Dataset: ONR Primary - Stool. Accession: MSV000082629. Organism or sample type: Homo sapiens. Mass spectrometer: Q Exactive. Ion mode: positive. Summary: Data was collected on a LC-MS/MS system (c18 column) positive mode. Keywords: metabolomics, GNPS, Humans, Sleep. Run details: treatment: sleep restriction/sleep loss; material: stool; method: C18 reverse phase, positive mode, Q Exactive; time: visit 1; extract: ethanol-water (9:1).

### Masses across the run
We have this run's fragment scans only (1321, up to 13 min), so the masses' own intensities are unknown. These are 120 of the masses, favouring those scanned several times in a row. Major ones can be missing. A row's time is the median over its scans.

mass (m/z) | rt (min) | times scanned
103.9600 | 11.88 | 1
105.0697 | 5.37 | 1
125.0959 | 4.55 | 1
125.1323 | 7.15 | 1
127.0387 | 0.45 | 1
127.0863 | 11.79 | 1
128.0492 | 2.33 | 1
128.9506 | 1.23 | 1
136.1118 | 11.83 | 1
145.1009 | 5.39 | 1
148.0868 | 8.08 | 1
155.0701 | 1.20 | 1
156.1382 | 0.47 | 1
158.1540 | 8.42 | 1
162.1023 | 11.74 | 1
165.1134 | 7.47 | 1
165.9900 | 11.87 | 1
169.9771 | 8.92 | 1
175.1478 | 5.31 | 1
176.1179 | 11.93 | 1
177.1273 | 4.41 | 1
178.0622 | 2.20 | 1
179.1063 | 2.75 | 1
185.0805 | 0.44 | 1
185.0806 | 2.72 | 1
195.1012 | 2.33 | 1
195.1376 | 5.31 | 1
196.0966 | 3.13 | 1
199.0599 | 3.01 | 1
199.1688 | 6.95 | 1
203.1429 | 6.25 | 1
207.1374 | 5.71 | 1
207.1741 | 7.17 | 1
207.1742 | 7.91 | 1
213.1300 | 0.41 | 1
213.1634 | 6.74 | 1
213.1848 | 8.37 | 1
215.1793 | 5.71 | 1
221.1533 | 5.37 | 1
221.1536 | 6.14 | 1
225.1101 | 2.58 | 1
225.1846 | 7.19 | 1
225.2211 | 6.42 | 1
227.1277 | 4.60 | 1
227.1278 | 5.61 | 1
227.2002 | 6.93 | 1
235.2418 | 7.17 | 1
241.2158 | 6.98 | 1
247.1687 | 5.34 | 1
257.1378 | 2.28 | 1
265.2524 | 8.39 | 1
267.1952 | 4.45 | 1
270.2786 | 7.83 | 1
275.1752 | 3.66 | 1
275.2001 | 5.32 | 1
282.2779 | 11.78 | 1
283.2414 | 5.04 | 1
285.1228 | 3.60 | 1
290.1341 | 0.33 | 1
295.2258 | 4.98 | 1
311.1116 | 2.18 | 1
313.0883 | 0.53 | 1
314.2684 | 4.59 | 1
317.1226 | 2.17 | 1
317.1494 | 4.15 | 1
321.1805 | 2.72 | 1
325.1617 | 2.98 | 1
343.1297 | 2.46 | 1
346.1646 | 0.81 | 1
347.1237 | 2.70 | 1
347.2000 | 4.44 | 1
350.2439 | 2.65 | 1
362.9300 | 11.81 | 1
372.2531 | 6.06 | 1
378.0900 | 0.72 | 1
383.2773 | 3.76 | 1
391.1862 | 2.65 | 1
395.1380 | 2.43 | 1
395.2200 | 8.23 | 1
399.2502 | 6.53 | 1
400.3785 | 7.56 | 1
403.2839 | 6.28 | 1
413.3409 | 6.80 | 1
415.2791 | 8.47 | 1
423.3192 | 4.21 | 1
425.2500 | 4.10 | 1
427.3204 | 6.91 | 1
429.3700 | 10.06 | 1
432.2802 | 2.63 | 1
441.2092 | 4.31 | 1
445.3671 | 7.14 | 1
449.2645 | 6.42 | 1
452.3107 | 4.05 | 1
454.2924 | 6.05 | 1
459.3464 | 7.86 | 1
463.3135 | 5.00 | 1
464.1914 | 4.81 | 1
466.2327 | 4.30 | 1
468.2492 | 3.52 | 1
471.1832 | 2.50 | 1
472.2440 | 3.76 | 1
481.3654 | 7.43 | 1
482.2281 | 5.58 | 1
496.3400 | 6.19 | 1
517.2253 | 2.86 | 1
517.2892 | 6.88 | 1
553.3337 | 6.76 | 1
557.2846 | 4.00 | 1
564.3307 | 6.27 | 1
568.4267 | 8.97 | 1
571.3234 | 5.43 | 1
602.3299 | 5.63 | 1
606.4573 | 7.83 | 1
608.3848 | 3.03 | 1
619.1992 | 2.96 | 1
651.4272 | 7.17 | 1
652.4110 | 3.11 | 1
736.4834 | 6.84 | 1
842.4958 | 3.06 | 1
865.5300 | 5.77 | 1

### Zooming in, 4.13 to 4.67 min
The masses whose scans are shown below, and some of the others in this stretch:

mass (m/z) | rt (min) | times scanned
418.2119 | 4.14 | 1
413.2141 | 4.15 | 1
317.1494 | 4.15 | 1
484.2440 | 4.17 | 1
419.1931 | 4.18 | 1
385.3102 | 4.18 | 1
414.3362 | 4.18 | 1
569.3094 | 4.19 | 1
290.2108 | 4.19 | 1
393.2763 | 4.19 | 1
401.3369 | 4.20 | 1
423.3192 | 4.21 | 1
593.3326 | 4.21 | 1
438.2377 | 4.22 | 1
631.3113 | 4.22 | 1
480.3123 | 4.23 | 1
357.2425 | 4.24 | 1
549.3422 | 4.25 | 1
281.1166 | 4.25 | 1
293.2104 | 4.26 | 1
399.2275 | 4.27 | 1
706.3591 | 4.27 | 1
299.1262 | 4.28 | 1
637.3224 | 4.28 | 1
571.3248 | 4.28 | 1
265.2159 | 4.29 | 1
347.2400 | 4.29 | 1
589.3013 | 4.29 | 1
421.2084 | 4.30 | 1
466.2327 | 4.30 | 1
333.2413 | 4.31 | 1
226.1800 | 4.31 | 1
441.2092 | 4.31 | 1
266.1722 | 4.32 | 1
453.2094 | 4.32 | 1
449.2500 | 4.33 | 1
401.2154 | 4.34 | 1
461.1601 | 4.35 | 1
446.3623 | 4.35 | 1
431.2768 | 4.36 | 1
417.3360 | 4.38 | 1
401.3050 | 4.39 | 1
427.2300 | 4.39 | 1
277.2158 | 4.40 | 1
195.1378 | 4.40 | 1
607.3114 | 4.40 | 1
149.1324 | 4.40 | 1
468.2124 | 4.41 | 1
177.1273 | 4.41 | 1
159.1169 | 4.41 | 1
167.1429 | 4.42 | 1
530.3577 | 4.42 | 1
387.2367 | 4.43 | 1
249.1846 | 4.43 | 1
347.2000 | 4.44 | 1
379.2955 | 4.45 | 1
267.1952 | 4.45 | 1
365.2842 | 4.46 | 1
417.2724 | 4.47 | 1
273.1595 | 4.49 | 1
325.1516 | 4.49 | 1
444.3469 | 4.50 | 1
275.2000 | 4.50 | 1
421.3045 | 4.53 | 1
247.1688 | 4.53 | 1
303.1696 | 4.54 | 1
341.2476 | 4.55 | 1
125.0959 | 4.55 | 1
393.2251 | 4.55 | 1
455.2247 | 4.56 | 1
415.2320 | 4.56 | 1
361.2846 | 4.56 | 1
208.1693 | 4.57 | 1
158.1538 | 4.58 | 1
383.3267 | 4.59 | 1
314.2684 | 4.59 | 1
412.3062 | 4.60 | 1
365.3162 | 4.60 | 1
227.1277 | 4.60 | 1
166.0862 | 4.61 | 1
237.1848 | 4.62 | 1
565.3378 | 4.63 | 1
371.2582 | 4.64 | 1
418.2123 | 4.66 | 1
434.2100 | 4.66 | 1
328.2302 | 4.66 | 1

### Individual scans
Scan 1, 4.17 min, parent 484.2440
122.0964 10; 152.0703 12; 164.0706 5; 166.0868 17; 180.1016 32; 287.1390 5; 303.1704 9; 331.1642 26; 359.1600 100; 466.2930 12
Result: Ion C26H34N3O6+, likely [M+H]+ of C26H33N3O6; structure open. (p = 0.92).
Annotated peaks: m/z 359.1600 C19H23N2O5+; m/z 331.1642 C18H23N2O4+; m/z 303.1704 C17H23N2O3+; m/z 287.1390 C16H19N2O3+; m/z 180.1016 C10H14NO2+; m/z 166.0868 C9H12NO2+; m/z 164.0706 C9H10NO2+; m/z 152.0703 C8H10NO2+; m/z 122.0964 C8H12N+

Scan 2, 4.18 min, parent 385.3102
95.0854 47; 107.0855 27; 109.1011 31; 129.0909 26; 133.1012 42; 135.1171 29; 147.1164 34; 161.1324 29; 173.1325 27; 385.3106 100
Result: Composition C26H41O2+; not identified further. (p = 1.00). Likely class: Steroids and steroid derivatives.
Annotated peaks: m/z 385.3106 C26H41O2+ precursor; m/z 173.1325 C13H17+; m/z 161.1324 C12H17+; m/z 147.1164 C11H15+; m/z 135.1171 C10H15+; m/z 133.1012 C10H13+; m/z 129.0909 C7H13O2+; m/z 109.1011 C8H13+; m/z 107.0855 C8H11+; m/z 95.0854 C7H11+

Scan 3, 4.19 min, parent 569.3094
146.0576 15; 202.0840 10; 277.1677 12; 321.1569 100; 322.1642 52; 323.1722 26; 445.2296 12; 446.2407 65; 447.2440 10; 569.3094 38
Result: Ion C32H42N4NaO4+, likely [M+Na]+ of C32H42N4O4; structure open. This ion alone may not settle the call. (p = 0.75).
Annotated peaks: m/z 569.3094 C32H42N4NaO4+ precursor; m/z 446.2407 C25H33N3NaO3+; m/z 321.1569 C18H22N2NaO2+; m/z 277.1677 C17H22N2Na+; m/z 202.0840 C10H13NNaO2+; m/z 146.0576 C7H9NNaO+

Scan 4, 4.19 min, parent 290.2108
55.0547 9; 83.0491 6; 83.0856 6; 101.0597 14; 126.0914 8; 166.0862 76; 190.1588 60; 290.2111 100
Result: Best ion formula, uncertain: C18H28NO2+. (p = 0.79).
Annotated peaks: m/z 290.2111 C18H28NO2+ precursor; m/z 190.1588 C13H20N+; m/z 166.0862 C9H12NO2+; m/z 126.0914 C7H12NO+; m/z 101.0597 C5H9O2+; m/z 83.0856 C6H11+; m/z 83.0491 C5H7O+; m/z 55.0547 C4H7+

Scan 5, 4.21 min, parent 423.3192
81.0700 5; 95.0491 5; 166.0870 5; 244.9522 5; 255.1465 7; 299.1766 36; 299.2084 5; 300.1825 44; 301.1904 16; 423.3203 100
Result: Composition C22H44N2NaO4+; not identified further. This ion alone may not settle the call.

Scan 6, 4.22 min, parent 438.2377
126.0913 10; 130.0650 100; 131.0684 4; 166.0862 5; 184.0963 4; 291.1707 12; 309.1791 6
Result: Ion C25H32N3O4+, likely [M+H]+ of C25H31N3O4; structure open. (p = 0.75).
Annotated peaks: m/z 291.1707 C16H23N2O3+; m/z 166.0862 C9H12NO2+; m/z 130.0650 C9H8N+; m/z 126.0913 C7H12NO+

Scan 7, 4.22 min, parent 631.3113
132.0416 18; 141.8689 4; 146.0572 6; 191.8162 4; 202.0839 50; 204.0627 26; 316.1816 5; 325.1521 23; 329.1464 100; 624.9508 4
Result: Best ion formula, uncertain: C33H44N4NaO7+. (p = 0.51).
Possible structures for C33H44N4O7 [M+Na]+ (probability): 25% CCC1=C(C)C(Cc2[nH]c(Cc3[nH]c(CC4NC(=O)C(C)=C4CCO)c(C)c3CCC(=O)O)c(CCC(=O)O)c2C)NC1=O; 75% not listed
Annotated peaks: m/z 325.1521 C17H22N2NaO3+; m/z 316.1816 C21H22N3+; m/z 204.0627 C9H11NNaO3+; m/z 202.0839 C10H13NNaO2+; m/z 146.0572 C7H9NNaO+; m/z 132.0416 C6H7NNaO+

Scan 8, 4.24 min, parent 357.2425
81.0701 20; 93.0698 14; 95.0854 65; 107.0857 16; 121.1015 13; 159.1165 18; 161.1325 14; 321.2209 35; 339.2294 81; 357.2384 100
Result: Precursor loses 2 H2O to 321.2209. Small ions: 161.1325 C12H17+, 159.1165 C12H15+, 121.1015 C9H13+, 107.0857 C8H11+, 95.0854 C7H11+, 93.0698 C7H9+, 81.0701 C6H9+. Formula: undetermined. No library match.

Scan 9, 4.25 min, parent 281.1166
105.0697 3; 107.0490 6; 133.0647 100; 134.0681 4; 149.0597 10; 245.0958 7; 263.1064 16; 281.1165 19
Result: Composition C18H17O3+; not identified further. (p = 0.98). Likely class: Furanoid lignans.
Annotated peaks: m/z 281.1165 C18H17O3+ precursor; m/z 263.1064 C18H15O2+; m/z 245.0958 C18H13O+; m/z 149.0597 C9H9O2+; m/z 133.0647 C9H9O+; m/z 107.0490 C7H7O+

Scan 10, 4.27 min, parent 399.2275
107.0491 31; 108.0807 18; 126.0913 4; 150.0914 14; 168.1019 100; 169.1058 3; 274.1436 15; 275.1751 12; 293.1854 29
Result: Ion C23H31N2O4+, likely [M+H]+ of C23H30N2O4; structure open. (p = 0.85).
Annotated peaks: m/z 293.1854 C16H25N2O3+; m/z 275.1751 C16H23N2O2+; m/z 274.1436 C16H20NO3+; m/z 168.1019 C9H14NO2+; m/z 150.0914 C9H12NO+; m/z 108.0807 C7H10N+; m/z 107.0491 C7H7O+

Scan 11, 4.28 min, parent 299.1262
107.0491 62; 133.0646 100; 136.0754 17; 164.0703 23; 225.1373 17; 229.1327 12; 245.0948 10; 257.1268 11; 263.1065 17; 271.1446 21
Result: Best ion formula, uncertain: C18H19O4+. This ion alone may not settle the call. (p = 0.69).
Annotated peaks: m/z 263.1065 C18H15O2+; m/z 133.0646 C9H9O+; m/z 107.0491 C7H7O+

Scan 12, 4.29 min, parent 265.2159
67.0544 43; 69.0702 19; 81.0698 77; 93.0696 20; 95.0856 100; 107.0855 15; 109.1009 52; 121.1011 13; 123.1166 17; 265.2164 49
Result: Composition C17H29O2+; not identified further. (p = 1.00). Likely class: Fatty Acyls.
Annotated peaks: m/z 265.2164 C17H29O2+ precursor; m/z 123.1166 C9H15+; m/z 121.1011 C9H13+; m/z 109.1009 C8H13+; m/z 107.0855 C8H11+; m/z 95.0856 C7H11+; m/z 93.0696 C7H9+; m/z 81.0698 C6H9+; m/z 69.0702 C5H9+; m/z 67.0544 C5H7+

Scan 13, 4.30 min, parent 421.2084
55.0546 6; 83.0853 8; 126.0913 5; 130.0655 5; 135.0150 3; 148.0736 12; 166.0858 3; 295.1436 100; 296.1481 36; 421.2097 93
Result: Appears at about the same time as scan 10, and the two masses fit one molecule, C23H30N2O4, as [M+H]+ there and [M+Na]+ here. That would make the ion C23H30N2NaO4+.
Annotated peaks: m/z 421.2097 C23H30N2NaO4+ precursor; m/z 295.1436 C18H19N2O2+; m/z 148.0736 C7H11NNaO+; m/z 130.0655 C9H8N+; m/z 126.0913 C7H12NO+; m/z 83.0853 C6H11+; m/z 55.0546 C4H7+

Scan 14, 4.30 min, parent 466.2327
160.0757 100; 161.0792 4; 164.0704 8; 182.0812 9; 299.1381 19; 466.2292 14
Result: Composition C26H32N3O5+; not identified further. (p = 0.93).
Annotated peaks: m/z 466.2292 C26H32N3O5+ precursor; m/z 299.1381 C17H19N2O3+; m/z 182.0812 C9H12NO3+; m/z 164.0704 C9H10NO2+; m/z 160.0757 C10H10NO+

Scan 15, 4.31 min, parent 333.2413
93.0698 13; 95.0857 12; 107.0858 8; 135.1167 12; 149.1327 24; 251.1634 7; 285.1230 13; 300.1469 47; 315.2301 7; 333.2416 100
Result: Composition C21H33O3+; not identified further. (p = 1.00).
Annotated peaks: m/z 333.2416 C21H33O3+ precursor; m/z 251.1634 C15H23O3+; m/z 149.1327 C11H17+; m/z 135.1167 C10H15+; m/z 107.0858 C8H11+; m/z 95.0857 C7H11+; m/z 93.0698 C7H9+

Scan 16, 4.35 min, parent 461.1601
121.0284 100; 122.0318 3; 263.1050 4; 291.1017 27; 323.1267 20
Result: Ion C27H25O7+, likely [M+H]+ of C27H24O7; structure open. (p = 0.79).
Annotated peaks: m/z 323.1267 C20H19O4+; m/z 291.1017 C19H15O3+; m/z 121.0284 C7H5O2+

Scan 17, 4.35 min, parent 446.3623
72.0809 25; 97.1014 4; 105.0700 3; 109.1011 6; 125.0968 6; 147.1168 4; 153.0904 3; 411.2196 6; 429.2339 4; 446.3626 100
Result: Composition C28H48NO3+; not identified further. (p = 0.98).
Annotated peaks: m/z 446.3626 C28H48NO3+ precursor; m/z 153.0904 C9H13O2+; m/z 147.1168 C11H15+; m/z 125.0968 C8H13O+; m/z 109.1011 C8H13+; m/z 105.0700 C8H9+; m/z 97.1014 C7H13+; m/z 72.0809 C4H10N+

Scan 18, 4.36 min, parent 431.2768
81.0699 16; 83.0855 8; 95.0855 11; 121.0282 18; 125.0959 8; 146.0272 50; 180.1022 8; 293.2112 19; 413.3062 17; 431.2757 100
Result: Small ions: 125.0959 C8H13O+, 95.0855 C7H11+, 83.0855 C6H11+, 81.0699 C6H9+. Formula: undetermined. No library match.

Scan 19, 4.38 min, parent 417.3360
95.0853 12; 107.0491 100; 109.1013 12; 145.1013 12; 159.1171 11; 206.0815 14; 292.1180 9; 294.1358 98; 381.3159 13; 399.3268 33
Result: Ion C27H45O3+, likely [M+H-2H2O]+ of C27H48O5; structure open. (p = 0.73).
Possible structures for C27H44O3 [M+H]+ (probability): 11% Secalciferol, C=C1CCC(O)CC1=CC=C1CCCC2(C)C1CCC2C(C)CCC(O)C(C)(C)O; 9% Calcitriol, C=C1C(=CC=C2CCCC3(C)C2CCC3C(C)CCCC(C)(C)O)CC(O)CC1O; 4% epoxy-7alpha-hydroxycholesterol, CC(CCC1OC1(C)C)C1CCC2C3C(O)C=C4CC(O)CCC4(C)C3CCC12C; 76% not listed
Annotated peaks: m/z 399.3268 C27H43O2+; m/z 381.3159 C27H41O+; m/z 159.1171 C12H15+; m/z 145.1013 C11H13+; m/z 109.1013 C8H13+; m/z 107.0491 C7H7O+; m/z 95.0853 C7H11+

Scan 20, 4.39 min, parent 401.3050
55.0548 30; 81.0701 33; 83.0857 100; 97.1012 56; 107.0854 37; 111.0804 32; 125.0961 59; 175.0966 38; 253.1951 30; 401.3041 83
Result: Best ion formula, uncertain: C26H41O3+. (p = 0.88).
Annotated peaks: m/z 401.3041 C26H41O3+ precursor; m/z 253.1951 C19H25+; m/z 125.0961 C8H13O+; m/z 111.0804 C7H11O+; m/z 107.0854 C8H11+; m/z 97.1012 C7H13+; m/z 83.0857 C6H11+; m/z 81.0701 C6H9+; m/z 55.0548 C4H7+

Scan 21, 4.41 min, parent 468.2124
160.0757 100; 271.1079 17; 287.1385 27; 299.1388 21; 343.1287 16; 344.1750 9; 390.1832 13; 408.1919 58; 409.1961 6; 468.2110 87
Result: Ion C25H30N3O6+, likely [M+H]+ of C25H29N3O6; structure open. (p = 0.93). Likely class: Tetrapyrroles and derivatives.
Annotated peaks: m/z 468.2110 C25H30N3O6+ precursor; m/z 408.1919 C23H26N3O4+; m/z 344.1750 C22H22N3O+; m/z 343.1287 C18H19N2O5+; m/z 299.1388 C17H19N2O3+; m/z 287.1385 C16H19N2O3+; m/z 271.1079 C15H15N2O3+; m/z 160.0757 C10H10NO+

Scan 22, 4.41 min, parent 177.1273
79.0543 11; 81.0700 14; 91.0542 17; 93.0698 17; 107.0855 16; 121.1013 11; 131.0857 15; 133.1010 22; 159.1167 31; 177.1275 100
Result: Composition C12H17O+; not identified further. (p = 1.00).
Annotated peaks: m/z 177.1275 C12H17O+ precursor; m/z 159.1167 C12H15+; m/z 133.1010 C10H13+; m/z 131.0857 C10H11+; m/z 121.1013 C9H13+; m/z 107.0855 C8H11+; m/z 93.0698 C7H9+; m/z 91.0542 C7H7+; m/z 81.0700 C6H9+; m/z 79.0543 C6H7+

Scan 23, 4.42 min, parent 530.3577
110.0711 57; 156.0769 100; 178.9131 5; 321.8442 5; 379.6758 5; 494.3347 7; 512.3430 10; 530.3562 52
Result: [M+H]+ of C30H47N3O5; probably His-CDCA, CC(CCC(=O)NC(Cc1cnc[nH]1)C(=O)O)C1CCC2C3C(O)CC4CC(O)CCC4(C)C3CCC12C or a near isomer. (p = 0.83). Likely class: Steroids and steroid derivatives.
Annotated peaks: m/z 530.3562 C30H48N3O5+ precursor; m/z 156.0769 C6H10N3O2+; m/z 110.0711 C5H8N3+

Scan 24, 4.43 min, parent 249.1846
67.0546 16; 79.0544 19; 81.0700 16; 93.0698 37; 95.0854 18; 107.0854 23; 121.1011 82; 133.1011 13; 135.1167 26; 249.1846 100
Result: Composition C16H25O2+; not identified further. (p = 1.00).
Annotated peaks: m/z 249.1846 C16H25O2+ precursor; m/z 135.1167 C10H15+; m/z 133.1011 C10H13+; m/z 121.1011 C9H13+; m/z 107.0854 C8H11+; m/z 95.0854 C7H11+; m/z 93.0698 C7H9+; m/z 81.0700 C6H9+; m/z 79.0544 C6H7+; m/z 67.0546 C5H7+

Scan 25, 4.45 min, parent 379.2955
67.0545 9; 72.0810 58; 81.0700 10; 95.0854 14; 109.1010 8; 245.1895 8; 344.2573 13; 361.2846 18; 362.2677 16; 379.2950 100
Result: Ion C22H39N2O3+, likely [M+H]+ of C22H38N2O3; structure open. (p = 0.84).
Annotated peaks: m/z 379.2950 C22H39N2O3+ precursor; m/z 362.2677 C22H36NO3+; m/z 361.2846 C22H37N2O2+; m/z 344.2573 C22H34NO2+; m/z 245.1895 C17H25O+; m/z 109.1010 C8H13+; m/z 95.0854 C7H11+; m/z 81.0700 C6H9+; m/z 72.0810 C4H10N+; m/z 67.0545 C5H7+

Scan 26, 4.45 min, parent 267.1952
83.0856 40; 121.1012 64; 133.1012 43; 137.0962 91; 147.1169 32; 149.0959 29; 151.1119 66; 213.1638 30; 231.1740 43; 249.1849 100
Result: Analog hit: FA 18:2;O3 | [M+H-2H2O]+ | delta -26.0157 | -C2H2. That gives C16H27O3+. The formula is firmer than the structure.
Annotated peaks: m/z 249.1849 C16H25O2+; m/z 231.1740 C16H23O+; m/z 213.1638 C16H21+; m/z 151.1119 C10H15O+; m/z 149.0959 C10H13O+; m/z 147.1169 C11H15+; m/z 137.0962 C9H13O+; m/z 133.1012 C10H13+; m/z 121.1012 C9H13+; m/z 83.0856 C6H11+

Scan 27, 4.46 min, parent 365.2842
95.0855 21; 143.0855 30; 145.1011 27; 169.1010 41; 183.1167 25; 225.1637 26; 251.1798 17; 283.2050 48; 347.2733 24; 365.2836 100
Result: Composition C26H37O+; not identified further. (p = 0.99).
Annotated peaks: m/z 365.2836 C26H37O+ precursor; m/z 347.2733 C26H35+; m/z 283.2050 C20H27O+; m/z 251.1798 C19H23+; m/z 225.1637 C17H21+; m/z 183.1167 C14H15+; m/z 169.1010 C13H13+; m/z 145.1011 C11H13+; m/z 143.0855 C11H11+; m/z 95.0855 C7H11+

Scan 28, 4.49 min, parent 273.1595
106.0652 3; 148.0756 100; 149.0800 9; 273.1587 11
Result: Candidate ion formulas, none certain: C16H21N2O2+, score 0.88. Top candidate: [M+H]+ of C16H20N2O2. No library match.

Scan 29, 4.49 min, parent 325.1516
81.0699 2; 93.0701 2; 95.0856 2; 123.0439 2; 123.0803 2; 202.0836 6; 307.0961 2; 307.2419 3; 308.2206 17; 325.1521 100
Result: Composition C17H22N2NaO3+; not identified further. This ion alone may not settle the call.

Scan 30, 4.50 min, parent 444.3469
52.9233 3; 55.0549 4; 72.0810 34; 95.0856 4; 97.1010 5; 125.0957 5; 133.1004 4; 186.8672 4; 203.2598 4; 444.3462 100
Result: Best ion formula, uncertain: C28H46NO3+. (p = 0.77).
Annotated peaks: m/z 444.3462 C28H46NO3+ precursor; m/z 133.1004 C10H13+; m/z 125.0957 C8H13O+; m/z 97.1010 C7H13+; m/z 95.0856 C7H11+; m/z 72.0810 C4H10N+; m/z 55.0549 C4H7+

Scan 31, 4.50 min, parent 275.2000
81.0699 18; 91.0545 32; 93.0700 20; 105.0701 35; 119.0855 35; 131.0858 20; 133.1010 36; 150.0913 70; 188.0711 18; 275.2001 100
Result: Composition C18H27O2+; not identified further. (p = 1.00).
Annotated peaks: m/z 275.2001 C18H27O2+ precursor; m/z 133.1010 C10H13+; m/z 131.0858 C10H11+; m/z 119.0855 C9H11+; m/z 105.0701 C8H9+; m/z 93.0700 C7H9+; m/z 91.0545 C7H7+; m/z 81.0699 C6H9+

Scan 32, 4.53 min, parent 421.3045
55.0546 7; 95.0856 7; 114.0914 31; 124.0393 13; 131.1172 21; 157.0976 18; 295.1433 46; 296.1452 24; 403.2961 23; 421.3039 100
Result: Best ion formula, uncertain: C22H42N2NaO4+. This ion alone may not settle the call. (p = 0.63).
Annotated peaks: m/z 421.3039 C22H42N2NaO4+ precursor; m/z 157.0976 C7H13N2O2+; m/z 131.1172 C6H15N2O+; m/z 124.0393 C6H6NO2+; m/z 114.0914 C6H12NO+; m/z 95.0856 C7H11+; m/z 55.0546 C4H7+

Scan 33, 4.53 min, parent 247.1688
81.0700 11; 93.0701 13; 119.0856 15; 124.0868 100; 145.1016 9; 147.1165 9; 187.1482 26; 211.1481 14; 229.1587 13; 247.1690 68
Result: Composition C16H23O2+; not identified further.

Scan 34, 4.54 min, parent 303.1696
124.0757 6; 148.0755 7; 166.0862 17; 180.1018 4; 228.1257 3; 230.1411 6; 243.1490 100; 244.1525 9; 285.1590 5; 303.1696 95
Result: [M+H]+ of C17H22N2O3; a weak lead is CCC1=C(C)C(=O)NC1=Cc1[nH]c(C)c(CCC(=O)O)c1C or something close to it. (p = 0.52).
Possible structures for C17H22N2O3 [M+H]+ (probability): 29% CCC1=C(C)C(=O)NC1=Cc1[nH]c(C)c(CCC(=O)O)c1C; 5% CCC1=C(CC)C(=Cc2[nH]cc(CCC(=O)O)c2C)NC1=O; 4% CCC1=C(C)C(=O)NC1=Cc1cc(C)c(CCCC(=O)O)[nH]1; 62% not listed
Annotated peaks: m/z 303.1696 C17H23N2O3+ precursor; m/z 285.1590 C17H21N2O2+; m/z 243.1490 C15H19N2O+; m/z 166.0862 C9H12NO2+; m/z 148.0755 C9H10NO+; m/z 124.0757 C7H10NO+

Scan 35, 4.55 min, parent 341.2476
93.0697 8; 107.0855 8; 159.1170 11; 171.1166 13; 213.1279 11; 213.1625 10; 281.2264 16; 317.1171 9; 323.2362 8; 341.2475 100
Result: Ion C23H33O2+, likely [M+H-2H2O]+ of C23H36O4; structure open. (p = 0.84). Likely class: Steroids and steroid derivatives.
Possible structures for C23H36O4 [M+H-2H2O]+ (probability): 8% CC(CC(=O)O)C1CCC2C3C=CC4CC(O)CCC4(C)C3CC(O)C12C; 3% CC(CC(=O)O)C1C=CC2C3C(O)CC4CC(O)CCC4(C)C3CCC12C (in silico); 89% not listed
Annotated peaks: m/z 341.2475 C23H33O2+ precursor; m/z 323.2362 C23H31O+; m/z 281.2264 C21H29+; m/z 213.1279 C15H17O+; m/z 171.1166 C13H15+; m/z 159.1170 C12H15+; m/z 107.0855 C8H11+; m/z 93.0697 C7H9+

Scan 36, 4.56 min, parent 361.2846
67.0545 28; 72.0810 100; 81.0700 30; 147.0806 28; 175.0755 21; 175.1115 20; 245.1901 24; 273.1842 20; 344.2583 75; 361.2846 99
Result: Ion C22H37N2O2+, likely [M+H]+ of C22H36N2O2; structure open. (p = 0.73).
Annotated peaks: m/z 361.2846 C22H37N2O2+ precursor; m/z 344.2583 C22H34NO2+; m/z 273.1842 C18H25O2+; m/z 245.1901 C17H25O+; m/z 175.1115 C12H15O+; m/z 175.0755 C11H11O2+; m/z 147.0806 C10H11O+; m/z 81.0700 C6H9+; m/z 72.0810 C4H10N+; m/z 67.0545 C5H7+

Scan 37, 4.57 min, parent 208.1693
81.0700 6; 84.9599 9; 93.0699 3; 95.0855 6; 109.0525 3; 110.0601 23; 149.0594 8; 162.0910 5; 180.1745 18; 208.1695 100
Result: Composition C13H22NO+; not identified further. (p = 1.00).
Possible structures for C13H21NO [M+H]+ (probability): 50% 5-octyl-1H-pyrrole-2-carbaldehyde, CCCCCCCCc1ccc(C=O)[nH]1; 8% 5-octyl-1H-pyrrole-3-carbaldehyde, CCCCCCCCc1cc(C=O)c[nH]1; 42% not listed
Annotated peaks: m/z 208.1695 C13H22NO+ precursor; m/z 180.1745 C12H22N+; m/z 110.0601 C6H8NO+; m/z 109.0525 C6H7NO+•; m/z 95.0855 C7H11+; m/z 93.0699 C7H9+; m/z 81.0700 C6H9+

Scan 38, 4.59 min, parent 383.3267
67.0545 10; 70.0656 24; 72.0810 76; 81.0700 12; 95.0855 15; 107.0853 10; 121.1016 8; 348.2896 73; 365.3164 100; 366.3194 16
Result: Ion C22H43N2O3+, likely [M+H]+ of C22H42N2O3; structure open. (p = 0.98).
Annotated peaks: m/z 365.3164 C22H41N2O2+; m/z 348.2896 C22H38NO2+; m/z 121.1016 C9H13+; m/z 107.0853 C8H11+; m/z 95.0855 C7H11+; m/z 81.0700 C6H9+; m/z 72.0810 C4H10N+; m/z 70.0656 C4H8N+; m/z 67.0545 C5H7+

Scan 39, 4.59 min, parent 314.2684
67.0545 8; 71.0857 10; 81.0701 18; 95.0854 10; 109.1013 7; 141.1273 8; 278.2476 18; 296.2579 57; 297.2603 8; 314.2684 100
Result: Composition C18H36NO3+; not identified further. (p = 0.99).
Annotated peaks: m/z 314.2684 C18H36NO3+ precursor; m/z 296.2579 C18H34NO2+; m/z 278.2476 C18H32NO+; m/z 141.1273 C9H17O+; m/z 109.1013 C8H13+; m/z 95.0854 C7H11+; m/z 81.0701 C6H9+; m/z 71.0857 C5H11+; m/z 67.0545 C5H7+

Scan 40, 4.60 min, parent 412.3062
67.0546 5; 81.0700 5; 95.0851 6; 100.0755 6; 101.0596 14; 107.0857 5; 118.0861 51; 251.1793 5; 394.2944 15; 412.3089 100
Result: Candidate ion formulas, none certain: C23H42NO5+, score 0.90. Top candidate: [M+H]+ of C23H41NO5. Under C23H42NO5+: fragment formulas: 394.2944 C23H40NO4+, 118.0861 C5H12NO2+, 107.0857 C8H11+, 101.0596 C5H9O2+, 100.0755 C5H10NO+, 95.0851 C7H11+, 81.0700 C6H9+, 67.0546 C5H7+. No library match. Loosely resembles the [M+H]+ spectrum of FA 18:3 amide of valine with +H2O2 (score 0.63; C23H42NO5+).

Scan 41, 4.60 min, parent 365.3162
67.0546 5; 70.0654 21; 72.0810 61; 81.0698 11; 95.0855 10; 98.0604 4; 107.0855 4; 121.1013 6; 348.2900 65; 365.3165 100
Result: Comes out with scan 38, and the two masses fit one molecule, C22H42N2O3, as [M+H]+ there and [M+H-H2O]+ here. That would make the ion C22H41N2O2+.
Annotated peaks: m/z 365.3165 C22H41N2O2+ precursor; m/z 348.2900 C22H38NO2+; m/z 121.1013 C9H13+; m/z 107.0855 C8H11+; m/z 98.0604 C5H8NO+; m/z 95.0855 C7H11+; m/z 81.0698 C6H9+; m/z 72.0810 C4H10N+; m/z 70.0654 C4H8N+; m/z 67.0546 C5H7+

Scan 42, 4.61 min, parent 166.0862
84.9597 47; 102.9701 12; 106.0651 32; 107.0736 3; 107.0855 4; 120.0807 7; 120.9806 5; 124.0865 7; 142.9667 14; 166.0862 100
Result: Ion C9H12NO2+, likely [M+H]+ of C9H11NO2; structure open.

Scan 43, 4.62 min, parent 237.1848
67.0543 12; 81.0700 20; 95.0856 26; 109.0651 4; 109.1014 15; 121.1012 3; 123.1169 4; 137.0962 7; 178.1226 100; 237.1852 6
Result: Composition C15H25O2+; not identified further. Much of the strong signal is not assigned to this ion.

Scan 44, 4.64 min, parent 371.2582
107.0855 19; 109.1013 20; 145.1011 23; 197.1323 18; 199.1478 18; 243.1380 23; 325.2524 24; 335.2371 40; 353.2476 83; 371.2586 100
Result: Composition C24H35O3+; not identified further. (p = 1.00).
Annotated peaks: m/z 371.2586 C24H35O3+ precursor; m/z 353.2476 C24H33O2+; m/z 335.2371 C24H31O+; m/z 325.2524 C23H33O+; m/z 243.1380 C16H19O2+; m/z 199.1478 C15H19+; m/z 197.1323 C15H17+; m/z 145.1011 C11H13+; m/z 109.1013 C8H13+; m/z 107.0855 C8H11+

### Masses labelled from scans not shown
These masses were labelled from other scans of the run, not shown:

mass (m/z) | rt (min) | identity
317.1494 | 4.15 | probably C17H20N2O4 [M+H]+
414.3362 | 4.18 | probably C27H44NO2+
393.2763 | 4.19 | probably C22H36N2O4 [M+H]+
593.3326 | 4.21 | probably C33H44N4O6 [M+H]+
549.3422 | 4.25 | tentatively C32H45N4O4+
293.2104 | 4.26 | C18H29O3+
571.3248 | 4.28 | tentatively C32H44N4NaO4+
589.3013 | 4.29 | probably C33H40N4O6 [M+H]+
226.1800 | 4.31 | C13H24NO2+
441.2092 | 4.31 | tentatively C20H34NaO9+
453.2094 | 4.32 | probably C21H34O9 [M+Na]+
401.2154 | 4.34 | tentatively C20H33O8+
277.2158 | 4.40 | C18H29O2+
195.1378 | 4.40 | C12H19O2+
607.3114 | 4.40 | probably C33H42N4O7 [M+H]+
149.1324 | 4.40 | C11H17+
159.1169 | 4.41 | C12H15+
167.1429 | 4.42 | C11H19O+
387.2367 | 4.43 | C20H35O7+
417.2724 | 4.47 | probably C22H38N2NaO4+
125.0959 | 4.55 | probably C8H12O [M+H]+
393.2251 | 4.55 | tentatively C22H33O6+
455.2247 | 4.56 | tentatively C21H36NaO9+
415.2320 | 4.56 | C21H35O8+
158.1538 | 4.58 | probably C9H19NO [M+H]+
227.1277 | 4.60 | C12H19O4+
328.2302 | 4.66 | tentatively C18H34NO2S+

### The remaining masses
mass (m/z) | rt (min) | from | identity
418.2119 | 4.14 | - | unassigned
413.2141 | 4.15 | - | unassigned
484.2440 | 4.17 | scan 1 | probably C26H33N3O6 [M+H]+
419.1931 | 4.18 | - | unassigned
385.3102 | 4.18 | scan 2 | C26H41O2+
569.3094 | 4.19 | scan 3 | probably C32H42N4O4 [M+Na]+
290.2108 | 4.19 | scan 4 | tentatively C18H28NO2+
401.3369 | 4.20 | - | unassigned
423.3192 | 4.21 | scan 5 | probably C22H44N2NaO4+
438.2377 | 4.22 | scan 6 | probably C25H31N3O4 [M+H]+
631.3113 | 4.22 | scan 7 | tentatively C33H44N4NaO7+
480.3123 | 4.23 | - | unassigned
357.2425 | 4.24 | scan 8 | unassigned
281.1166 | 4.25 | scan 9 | C18H17O3+
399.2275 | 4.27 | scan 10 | probably C23H30N2O4 [M+H]+
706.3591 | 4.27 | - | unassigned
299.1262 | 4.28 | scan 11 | tentatively C18H19O4+
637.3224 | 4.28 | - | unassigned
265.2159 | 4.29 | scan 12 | C17H29O2+
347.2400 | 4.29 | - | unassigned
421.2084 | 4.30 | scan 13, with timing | probably [M+Na]+ of the molecule that gives 399.2275 (C23H30N2O4)
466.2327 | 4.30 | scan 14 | C26H32N3O5+
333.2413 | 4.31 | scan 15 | C21H33O3+
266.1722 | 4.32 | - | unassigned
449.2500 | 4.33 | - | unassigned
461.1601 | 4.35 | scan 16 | probably C27H24O7 [M+H]+
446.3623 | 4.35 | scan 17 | C28H48NO3+
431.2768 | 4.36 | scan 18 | unassigned
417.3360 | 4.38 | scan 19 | probably C27H48O5 [M+H-2H2O]+
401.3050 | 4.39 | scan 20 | tentatively C26H41O3+
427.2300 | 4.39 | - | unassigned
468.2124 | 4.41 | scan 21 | probably C25H29N3O6 [M+H]+
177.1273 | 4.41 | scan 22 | C12H17O+
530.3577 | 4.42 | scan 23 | likely His-CDCA or an isomer, C30H47N3O5 [M+H]+
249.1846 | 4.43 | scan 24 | C16H25O2+
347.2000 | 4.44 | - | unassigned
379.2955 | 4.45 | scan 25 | probably C22H38N2O3 [M+H]+
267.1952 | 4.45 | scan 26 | C16H27O3+
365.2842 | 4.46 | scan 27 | C26H37O+
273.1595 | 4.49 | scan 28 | unassigned
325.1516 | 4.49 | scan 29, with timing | probably [M+Na]+ of the molecule that gives 303.1696 (tentatively CCC1=C(C)C(=O)NC1=Cc1[nH]c(C)c(CCC(=O)O)c1C or an isomer)
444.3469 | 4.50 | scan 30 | tentatively C28H46NO3+
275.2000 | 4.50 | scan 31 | C18H27O2+
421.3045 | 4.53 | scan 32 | tentatively C22H42N2NaO4+
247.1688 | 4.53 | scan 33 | probably C16H23O2+
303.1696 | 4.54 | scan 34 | tentatively CCC1=C(C)C(=O)NC1=Cc1[nH]c(C)c(CCC(=O)O)c1C or an isomer, C17H22N2O3 [M+H]+
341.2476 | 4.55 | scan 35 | probably C23H36O4 [M+H-2H2O]+
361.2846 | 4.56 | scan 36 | probably C22H36N2O2 [M+H]+
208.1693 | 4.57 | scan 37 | C13H22NO+
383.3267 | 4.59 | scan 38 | probably C22H42N2O3 [M+H]+
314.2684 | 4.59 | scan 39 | C18H36NO3+
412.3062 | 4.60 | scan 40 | unassigned
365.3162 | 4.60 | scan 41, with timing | probably [M+H-H2O]+ of the molecule that gives 383.3267 (C22H42N2O3)
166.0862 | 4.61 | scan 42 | probably C9H11NO2 [M+H]+
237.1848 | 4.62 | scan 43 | probably C15H25O2+ (the spectrum may be mixed)
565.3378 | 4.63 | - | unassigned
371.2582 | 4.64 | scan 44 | C24H35O3+
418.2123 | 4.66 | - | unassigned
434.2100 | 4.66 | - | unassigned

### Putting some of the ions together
- At 4.27 min, 2 masses probably come from one molecule, C23H30N2O4: 399.2275 [M+H]+ and 421.2084 [M+Na]+.
- At 4.54 min, 2 masses probably come from one molecule, tentatively CCC1=C(C)C(=O)NC1=Cc1[nH]c(C)c(CCC(=O)O)c1C or an isomer (C17H22N2O3): 303.1696 [M+H]+ and 325.1516 [M+Na]+.
- At 4.59 min, 2 masses probably come from one molecule, C22H42N2O3: 383.3267 [M+H]+ and 365.3162 [M+H-H2O]+.